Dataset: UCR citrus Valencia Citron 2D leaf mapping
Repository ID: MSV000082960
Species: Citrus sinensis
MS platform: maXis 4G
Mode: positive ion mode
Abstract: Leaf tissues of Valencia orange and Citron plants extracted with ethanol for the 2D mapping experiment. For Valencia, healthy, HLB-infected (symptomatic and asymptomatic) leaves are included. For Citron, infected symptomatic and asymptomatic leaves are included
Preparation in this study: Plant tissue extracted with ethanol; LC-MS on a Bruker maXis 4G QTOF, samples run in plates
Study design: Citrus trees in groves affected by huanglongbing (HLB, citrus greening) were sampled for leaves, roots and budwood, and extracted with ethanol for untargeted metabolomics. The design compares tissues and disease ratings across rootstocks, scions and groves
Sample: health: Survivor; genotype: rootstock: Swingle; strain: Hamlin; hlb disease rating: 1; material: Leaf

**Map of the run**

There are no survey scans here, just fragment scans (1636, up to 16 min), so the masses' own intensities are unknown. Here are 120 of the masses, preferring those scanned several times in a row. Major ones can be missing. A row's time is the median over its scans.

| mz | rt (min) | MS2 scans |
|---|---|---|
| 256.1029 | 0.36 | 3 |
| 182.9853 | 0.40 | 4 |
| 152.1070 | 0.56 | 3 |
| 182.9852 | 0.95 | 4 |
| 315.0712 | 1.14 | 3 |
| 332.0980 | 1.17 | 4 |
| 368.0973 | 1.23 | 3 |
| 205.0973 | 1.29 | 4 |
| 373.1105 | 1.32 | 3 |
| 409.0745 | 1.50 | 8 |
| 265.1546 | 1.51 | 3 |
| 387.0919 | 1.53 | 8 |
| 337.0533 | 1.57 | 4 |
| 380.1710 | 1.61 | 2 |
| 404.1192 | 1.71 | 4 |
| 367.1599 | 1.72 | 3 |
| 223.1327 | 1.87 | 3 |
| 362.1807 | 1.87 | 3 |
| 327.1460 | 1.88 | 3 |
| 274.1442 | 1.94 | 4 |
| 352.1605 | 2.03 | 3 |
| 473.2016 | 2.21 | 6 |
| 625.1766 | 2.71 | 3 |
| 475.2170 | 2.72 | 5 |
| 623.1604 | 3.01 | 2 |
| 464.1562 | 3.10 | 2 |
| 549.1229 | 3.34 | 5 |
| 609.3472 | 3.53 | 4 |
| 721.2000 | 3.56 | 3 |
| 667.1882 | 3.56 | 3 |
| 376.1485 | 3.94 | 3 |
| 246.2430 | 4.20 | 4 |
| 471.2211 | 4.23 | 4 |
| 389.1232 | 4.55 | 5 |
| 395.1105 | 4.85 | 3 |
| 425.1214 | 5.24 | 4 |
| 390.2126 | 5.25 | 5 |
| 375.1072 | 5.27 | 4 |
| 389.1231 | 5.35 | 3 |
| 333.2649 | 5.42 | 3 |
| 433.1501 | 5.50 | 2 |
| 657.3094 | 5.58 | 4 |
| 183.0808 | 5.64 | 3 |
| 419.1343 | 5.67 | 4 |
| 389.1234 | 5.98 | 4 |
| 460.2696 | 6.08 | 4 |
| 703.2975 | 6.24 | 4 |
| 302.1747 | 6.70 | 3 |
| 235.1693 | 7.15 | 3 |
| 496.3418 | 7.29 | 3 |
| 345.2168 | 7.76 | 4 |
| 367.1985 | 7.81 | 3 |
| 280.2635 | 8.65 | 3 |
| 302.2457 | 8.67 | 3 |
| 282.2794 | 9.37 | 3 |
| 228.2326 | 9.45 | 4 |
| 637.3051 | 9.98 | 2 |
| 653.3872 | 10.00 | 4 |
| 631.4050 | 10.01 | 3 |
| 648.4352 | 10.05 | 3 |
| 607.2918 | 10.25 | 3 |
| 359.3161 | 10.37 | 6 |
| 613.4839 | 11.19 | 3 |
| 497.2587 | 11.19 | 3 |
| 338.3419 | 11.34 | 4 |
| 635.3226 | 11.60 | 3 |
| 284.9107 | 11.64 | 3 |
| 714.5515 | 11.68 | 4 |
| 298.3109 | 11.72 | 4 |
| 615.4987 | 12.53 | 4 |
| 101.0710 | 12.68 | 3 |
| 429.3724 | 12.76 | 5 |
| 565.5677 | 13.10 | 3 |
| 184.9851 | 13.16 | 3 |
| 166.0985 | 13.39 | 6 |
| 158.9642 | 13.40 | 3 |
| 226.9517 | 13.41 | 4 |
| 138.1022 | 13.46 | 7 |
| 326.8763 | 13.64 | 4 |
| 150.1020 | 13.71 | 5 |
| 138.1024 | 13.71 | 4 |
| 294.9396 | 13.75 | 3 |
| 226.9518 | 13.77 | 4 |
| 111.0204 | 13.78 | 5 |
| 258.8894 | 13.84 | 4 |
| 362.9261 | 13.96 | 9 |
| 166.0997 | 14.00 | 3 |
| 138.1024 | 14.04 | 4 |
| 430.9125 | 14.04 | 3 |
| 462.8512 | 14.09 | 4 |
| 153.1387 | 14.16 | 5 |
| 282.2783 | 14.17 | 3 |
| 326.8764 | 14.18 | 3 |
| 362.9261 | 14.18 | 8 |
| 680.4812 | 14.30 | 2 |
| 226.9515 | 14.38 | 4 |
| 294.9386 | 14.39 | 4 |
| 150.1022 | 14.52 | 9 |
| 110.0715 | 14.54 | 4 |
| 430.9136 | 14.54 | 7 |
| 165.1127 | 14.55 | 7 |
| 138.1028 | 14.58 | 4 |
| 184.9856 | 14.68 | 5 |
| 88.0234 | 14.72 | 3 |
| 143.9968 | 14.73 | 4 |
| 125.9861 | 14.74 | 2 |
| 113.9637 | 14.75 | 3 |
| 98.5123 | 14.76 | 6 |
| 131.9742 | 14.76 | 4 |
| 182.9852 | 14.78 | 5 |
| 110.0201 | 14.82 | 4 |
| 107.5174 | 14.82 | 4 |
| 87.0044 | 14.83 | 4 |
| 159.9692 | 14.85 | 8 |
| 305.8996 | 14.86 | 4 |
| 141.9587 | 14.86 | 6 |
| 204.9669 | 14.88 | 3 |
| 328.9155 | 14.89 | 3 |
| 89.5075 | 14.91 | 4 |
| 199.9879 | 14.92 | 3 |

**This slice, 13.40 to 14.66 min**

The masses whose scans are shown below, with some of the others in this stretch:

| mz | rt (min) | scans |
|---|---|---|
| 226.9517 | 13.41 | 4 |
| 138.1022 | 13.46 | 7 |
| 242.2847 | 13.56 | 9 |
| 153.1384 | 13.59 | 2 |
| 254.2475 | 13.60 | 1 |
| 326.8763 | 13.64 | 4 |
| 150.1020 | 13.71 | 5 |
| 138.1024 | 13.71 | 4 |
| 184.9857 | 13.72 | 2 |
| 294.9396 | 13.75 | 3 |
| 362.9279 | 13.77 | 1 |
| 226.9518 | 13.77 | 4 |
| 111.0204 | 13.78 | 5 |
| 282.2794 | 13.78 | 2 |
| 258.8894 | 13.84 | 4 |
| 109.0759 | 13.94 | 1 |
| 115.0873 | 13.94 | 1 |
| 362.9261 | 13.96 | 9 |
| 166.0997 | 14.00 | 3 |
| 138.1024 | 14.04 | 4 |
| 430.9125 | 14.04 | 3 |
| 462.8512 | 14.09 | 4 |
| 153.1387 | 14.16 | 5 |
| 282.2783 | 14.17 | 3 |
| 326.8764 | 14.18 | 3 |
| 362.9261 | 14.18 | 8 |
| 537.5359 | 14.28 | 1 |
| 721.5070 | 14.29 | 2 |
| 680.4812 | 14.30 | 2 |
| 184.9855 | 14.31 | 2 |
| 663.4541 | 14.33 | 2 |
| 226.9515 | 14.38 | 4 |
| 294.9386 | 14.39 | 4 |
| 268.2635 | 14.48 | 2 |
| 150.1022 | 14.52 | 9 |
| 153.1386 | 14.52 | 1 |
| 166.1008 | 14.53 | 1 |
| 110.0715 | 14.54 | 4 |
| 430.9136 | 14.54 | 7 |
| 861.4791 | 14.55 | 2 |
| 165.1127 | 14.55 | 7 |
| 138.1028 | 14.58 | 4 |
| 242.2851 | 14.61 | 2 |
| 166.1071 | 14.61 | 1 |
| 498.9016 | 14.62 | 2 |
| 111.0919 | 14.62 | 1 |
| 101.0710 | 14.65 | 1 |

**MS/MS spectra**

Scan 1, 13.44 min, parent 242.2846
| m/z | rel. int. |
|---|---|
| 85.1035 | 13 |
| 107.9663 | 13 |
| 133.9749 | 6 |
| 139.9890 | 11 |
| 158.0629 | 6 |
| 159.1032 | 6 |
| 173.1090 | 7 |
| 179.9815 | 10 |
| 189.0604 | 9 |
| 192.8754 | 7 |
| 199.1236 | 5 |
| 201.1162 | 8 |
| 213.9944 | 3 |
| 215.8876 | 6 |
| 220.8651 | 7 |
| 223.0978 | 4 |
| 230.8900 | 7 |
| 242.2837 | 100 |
Ion formula probably C16H36N+.

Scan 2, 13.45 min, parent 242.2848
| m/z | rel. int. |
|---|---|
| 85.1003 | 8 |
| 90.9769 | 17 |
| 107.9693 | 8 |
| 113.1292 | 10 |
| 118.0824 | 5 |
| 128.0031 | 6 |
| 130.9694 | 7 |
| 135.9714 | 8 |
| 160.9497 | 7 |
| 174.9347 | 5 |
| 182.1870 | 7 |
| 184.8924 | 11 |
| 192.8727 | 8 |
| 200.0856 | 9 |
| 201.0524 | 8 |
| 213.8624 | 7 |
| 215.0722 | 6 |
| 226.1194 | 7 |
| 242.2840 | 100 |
Composition C16H36N+; not identified further. This scan alone may not settle the call.

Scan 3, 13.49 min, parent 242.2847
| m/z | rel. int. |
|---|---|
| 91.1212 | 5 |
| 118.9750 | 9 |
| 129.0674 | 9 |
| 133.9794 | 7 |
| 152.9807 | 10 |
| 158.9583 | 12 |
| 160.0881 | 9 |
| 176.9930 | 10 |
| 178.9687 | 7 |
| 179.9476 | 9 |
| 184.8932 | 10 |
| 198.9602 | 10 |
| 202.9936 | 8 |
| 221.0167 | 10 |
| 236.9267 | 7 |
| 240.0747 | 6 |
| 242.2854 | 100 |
Ion formula probably C16H36N+.

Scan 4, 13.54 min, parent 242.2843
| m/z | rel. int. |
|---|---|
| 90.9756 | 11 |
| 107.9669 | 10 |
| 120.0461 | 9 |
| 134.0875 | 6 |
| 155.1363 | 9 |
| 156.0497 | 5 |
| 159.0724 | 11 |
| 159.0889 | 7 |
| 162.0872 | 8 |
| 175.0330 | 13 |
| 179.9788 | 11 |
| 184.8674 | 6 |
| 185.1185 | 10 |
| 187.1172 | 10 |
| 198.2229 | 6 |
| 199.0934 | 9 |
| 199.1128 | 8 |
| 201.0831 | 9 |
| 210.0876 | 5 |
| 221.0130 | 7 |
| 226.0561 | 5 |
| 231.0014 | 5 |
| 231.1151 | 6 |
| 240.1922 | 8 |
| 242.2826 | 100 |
Ion formula probably C16H36N+.

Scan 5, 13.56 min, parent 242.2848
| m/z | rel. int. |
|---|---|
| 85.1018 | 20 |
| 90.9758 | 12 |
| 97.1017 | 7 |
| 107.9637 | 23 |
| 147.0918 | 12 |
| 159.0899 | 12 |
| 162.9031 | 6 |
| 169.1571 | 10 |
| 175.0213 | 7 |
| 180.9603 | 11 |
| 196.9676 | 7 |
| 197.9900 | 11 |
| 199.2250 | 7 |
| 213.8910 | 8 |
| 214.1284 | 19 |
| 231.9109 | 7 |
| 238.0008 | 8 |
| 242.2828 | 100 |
Ion formula probably C16H36N+.

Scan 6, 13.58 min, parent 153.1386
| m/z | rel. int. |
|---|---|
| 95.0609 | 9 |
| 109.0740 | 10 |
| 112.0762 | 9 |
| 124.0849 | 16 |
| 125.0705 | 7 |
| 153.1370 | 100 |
Ion formula probably C9H17N2+.

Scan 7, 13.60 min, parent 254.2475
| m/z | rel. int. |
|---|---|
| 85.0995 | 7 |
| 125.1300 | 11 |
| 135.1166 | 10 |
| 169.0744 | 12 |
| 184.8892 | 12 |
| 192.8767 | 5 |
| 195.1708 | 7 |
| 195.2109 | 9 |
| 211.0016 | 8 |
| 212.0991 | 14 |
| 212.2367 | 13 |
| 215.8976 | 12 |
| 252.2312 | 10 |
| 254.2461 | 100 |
Ion formula probably C16H32NO+. This scan alone may not settle the call.

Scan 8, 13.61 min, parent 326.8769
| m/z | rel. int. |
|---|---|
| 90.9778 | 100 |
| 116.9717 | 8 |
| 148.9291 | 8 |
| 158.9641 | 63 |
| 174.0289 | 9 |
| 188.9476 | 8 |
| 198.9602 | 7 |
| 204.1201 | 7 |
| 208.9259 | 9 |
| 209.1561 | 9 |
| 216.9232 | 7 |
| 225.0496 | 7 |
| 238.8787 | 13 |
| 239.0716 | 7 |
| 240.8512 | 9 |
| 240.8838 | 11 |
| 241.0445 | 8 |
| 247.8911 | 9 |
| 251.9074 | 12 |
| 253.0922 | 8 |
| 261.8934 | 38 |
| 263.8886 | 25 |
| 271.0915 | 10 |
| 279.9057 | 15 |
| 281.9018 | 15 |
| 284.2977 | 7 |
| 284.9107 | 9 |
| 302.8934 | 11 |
Reads as inorganic or metal-containing ion. This scan alone may not settle the call.

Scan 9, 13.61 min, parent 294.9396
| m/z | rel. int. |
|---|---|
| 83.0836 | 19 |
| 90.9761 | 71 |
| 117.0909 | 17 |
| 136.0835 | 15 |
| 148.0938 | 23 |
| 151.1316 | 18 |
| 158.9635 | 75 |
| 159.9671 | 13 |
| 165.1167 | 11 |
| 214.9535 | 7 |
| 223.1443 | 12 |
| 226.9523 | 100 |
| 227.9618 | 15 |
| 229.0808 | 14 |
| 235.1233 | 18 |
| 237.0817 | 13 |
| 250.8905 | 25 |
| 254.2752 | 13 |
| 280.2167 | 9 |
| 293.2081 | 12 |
Reads as salt cluster ion. This scan alone may not settle the call.

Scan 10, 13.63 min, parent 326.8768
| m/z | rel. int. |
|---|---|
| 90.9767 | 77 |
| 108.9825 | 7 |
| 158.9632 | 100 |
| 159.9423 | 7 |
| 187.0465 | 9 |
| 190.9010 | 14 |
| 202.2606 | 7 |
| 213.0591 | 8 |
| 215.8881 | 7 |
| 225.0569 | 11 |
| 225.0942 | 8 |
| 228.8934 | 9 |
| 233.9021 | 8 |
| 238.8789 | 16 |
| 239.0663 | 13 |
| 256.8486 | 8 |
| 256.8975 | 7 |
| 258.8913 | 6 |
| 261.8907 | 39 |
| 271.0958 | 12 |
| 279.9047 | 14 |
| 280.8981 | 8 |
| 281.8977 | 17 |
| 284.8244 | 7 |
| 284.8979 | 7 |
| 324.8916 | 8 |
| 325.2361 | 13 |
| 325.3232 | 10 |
Reads as inorganic or metal-containing ion. This scan alone may not settle the call.

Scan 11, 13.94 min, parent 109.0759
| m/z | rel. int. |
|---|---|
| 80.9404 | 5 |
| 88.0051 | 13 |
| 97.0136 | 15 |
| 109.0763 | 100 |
Ion formula probably C6H9N2+. This scan alone may not settle the call.

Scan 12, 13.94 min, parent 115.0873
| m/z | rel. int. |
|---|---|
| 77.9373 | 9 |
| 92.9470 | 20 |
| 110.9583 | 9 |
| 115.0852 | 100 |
Ion formula probably C5H11N2O+.

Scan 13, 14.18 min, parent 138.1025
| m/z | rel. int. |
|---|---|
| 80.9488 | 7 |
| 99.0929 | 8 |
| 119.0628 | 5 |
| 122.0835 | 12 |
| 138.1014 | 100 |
Likely formula C7H11N3 ([M+H]+, ion C7H12N3+).
Annotated peaks:
138.1014: C7H12N3+ (precursor)
99.0929: C5H11N2+ loss of C2HN
Ranked candidates for C7H11N3 [M+H]+:
2,4,6-triaminotoluene, Cc1c(N)cc(N)cc1N (0.10)
6-hydrazinyl-2-methylcyclohexa-2,4-dien-1-imine, CC1=CC=CC(NN)C1=N (0.03)
other (0.87)

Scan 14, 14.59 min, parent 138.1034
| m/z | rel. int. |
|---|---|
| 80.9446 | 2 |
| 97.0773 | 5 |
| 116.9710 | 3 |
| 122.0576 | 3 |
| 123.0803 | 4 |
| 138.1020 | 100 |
Ion formula probably C7H12N3+.
Annotated peaks:
138.1020: C7H12N3+ (precursor)
97.0773: C5H9N2+ loss of C2H3N

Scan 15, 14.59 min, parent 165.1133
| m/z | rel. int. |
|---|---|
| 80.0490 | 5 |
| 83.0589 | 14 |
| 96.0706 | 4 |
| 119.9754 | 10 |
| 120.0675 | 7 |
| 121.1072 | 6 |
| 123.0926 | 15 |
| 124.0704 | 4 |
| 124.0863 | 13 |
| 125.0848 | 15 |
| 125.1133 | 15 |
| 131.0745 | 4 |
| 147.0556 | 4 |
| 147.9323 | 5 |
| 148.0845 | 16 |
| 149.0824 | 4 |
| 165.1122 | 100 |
Ion formula probably C8H13N4+. This scan alone may not settle the call.

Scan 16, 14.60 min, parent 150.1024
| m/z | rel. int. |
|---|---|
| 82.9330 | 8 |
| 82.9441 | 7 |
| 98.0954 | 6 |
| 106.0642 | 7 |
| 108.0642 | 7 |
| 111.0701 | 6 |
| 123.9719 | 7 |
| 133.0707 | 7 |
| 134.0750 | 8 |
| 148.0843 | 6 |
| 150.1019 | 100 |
Ion formula probably C8H12N3+. This scan alone may not settle the call.

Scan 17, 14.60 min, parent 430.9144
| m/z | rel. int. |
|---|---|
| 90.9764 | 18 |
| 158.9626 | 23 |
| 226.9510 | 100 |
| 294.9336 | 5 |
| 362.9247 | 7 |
Reads as salt cluster ion.

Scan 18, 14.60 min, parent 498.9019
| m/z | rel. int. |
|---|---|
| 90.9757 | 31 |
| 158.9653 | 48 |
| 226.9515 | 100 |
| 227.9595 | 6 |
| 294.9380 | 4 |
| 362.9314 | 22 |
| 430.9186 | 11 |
Reads as salt cluster ion.

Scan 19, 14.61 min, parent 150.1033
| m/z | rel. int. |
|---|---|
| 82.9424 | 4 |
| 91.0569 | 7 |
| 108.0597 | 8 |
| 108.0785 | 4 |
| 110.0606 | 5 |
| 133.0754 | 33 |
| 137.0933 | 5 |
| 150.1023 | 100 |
Likely formula C8H11N3 ([M+H]+, ion C8H12N3+).
Annotated peaks:
150.1023: C8H12N3+ (precursor)
133.0754: C8H9N2+ loss of NH3
Ranked candidates for C8H11N3 [M+H]+:
Cyprodinil-TP CGA 249287, Cc1cc(C2CC2)nc(N)n1 (0.20)
1,2,3,4-tetrahydrocinnolin-4-amine, NC1CNNc2ccccc21 (0.06)
cyclooct-6-ene-1,3,5-triimine, N=C1C=CCC(=N)CC(=N)C1 (0.03)
other (0.71)

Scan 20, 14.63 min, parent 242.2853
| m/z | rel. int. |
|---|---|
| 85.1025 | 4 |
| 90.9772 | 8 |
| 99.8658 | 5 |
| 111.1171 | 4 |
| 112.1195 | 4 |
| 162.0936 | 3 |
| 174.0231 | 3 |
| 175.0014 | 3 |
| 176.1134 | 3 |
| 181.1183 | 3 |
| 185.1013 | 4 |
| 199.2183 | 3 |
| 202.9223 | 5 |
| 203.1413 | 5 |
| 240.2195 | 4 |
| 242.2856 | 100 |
Composition C16H36N+; not identified further. This scan alone may not settle the call.

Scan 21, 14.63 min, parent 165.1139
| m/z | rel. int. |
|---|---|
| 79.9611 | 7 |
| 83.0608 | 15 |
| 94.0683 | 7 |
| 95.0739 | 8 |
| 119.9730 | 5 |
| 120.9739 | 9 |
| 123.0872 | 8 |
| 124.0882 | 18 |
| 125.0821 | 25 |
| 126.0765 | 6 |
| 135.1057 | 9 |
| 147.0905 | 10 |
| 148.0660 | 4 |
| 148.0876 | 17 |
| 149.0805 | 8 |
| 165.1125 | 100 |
Composition C8H13N4+; not identified further. This scan alone may not settle the call.
Annotated peaks:
165.1125: C8H13N4+ (precursor)
148.0876: C8H10N3+ loss of NH3
125.0821: C5H9N4+ loss of C3H4
124.0882: C6H10N3+ loss of C2H3N
83.0608: C4H7N2+ loss of C4H6N2

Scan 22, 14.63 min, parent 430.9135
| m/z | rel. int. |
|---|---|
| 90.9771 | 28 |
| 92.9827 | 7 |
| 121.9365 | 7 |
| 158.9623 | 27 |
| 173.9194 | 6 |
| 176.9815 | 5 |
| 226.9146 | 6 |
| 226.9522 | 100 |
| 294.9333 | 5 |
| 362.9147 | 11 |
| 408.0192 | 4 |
Reads as salt cluster ion.

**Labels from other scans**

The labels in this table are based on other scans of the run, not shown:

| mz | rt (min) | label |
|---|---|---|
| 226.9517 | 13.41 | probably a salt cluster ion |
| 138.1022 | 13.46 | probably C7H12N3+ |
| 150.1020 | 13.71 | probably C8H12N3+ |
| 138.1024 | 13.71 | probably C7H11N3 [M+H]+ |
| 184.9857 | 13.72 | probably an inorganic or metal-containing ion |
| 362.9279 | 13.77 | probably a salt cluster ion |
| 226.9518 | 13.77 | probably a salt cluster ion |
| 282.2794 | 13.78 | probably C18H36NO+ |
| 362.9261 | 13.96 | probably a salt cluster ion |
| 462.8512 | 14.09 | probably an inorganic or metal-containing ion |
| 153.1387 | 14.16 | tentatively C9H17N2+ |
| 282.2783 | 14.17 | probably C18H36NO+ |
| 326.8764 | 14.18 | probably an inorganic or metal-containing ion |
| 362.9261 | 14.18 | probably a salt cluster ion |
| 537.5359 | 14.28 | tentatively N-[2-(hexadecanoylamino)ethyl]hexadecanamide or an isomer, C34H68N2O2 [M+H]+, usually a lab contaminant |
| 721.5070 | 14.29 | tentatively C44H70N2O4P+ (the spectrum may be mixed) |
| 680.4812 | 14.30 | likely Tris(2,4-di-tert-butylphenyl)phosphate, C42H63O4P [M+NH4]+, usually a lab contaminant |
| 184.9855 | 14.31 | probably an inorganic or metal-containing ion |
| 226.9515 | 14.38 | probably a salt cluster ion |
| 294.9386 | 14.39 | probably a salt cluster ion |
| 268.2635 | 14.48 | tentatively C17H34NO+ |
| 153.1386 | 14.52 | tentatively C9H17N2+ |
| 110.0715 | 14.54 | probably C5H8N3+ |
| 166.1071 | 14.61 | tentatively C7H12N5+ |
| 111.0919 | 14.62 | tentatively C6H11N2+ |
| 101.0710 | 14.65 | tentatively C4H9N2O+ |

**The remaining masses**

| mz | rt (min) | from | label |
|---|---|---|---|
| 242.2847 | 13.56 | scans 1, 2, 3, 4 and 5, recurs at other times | tentatively C16H36N+ (perhaps background, or a peak's tail) |
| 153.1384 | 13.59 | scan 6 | tentatively C9H17N2+ |
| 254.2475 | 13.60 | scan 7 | tentatively C16H32NO+ |
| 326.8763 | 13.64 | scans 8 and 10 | probably an inorganic or metal-containing ion |
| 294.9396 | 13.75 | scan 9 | probably a salt cluster ion |
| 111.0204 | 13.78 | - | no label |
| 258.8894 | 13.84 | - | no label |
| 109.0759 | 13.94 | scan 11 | tentatively C6H9N2+ |
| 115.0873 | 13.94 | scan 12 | tentatively C5H11N2O+ |
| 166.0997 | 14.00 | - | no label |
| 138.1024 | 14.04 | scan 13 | probably C7H11N3 [M+H]+ |
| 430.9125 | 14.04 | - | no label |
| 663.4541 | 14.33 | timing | probably [M+H]+ of the molecule that gives 680.4812 (likely Tris(2,4-di-tert-butylphenyl)phosphate), usually a lab contaminant |
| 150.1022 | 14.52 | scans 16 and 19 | probably C8H11N3 [M+H]+ |
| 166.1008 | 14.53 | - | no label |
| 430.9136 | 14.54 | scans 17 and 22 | probably a salt cluster ion |
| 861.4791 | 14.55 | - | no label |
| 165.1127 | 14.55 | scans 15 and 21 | tentatively C8H13N4+ |
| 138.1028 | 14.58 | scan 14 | tentatively C7H12N3+ |
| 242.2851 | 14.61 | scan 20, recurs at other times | probably C16H36N+ (perhaps background, or a peak's tail) |
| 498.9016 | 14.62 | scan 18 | probably a salt cluster ion |

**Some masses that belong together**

- At 14.30 min, 2 masses probably come from one molecule, likely Tris(2,4-di-tert-butylphenyl)phosphate (C42H63O4P), usually a lab contaminant: 680.4812 [M+NH4]+ and 663.4541 [M+H]+.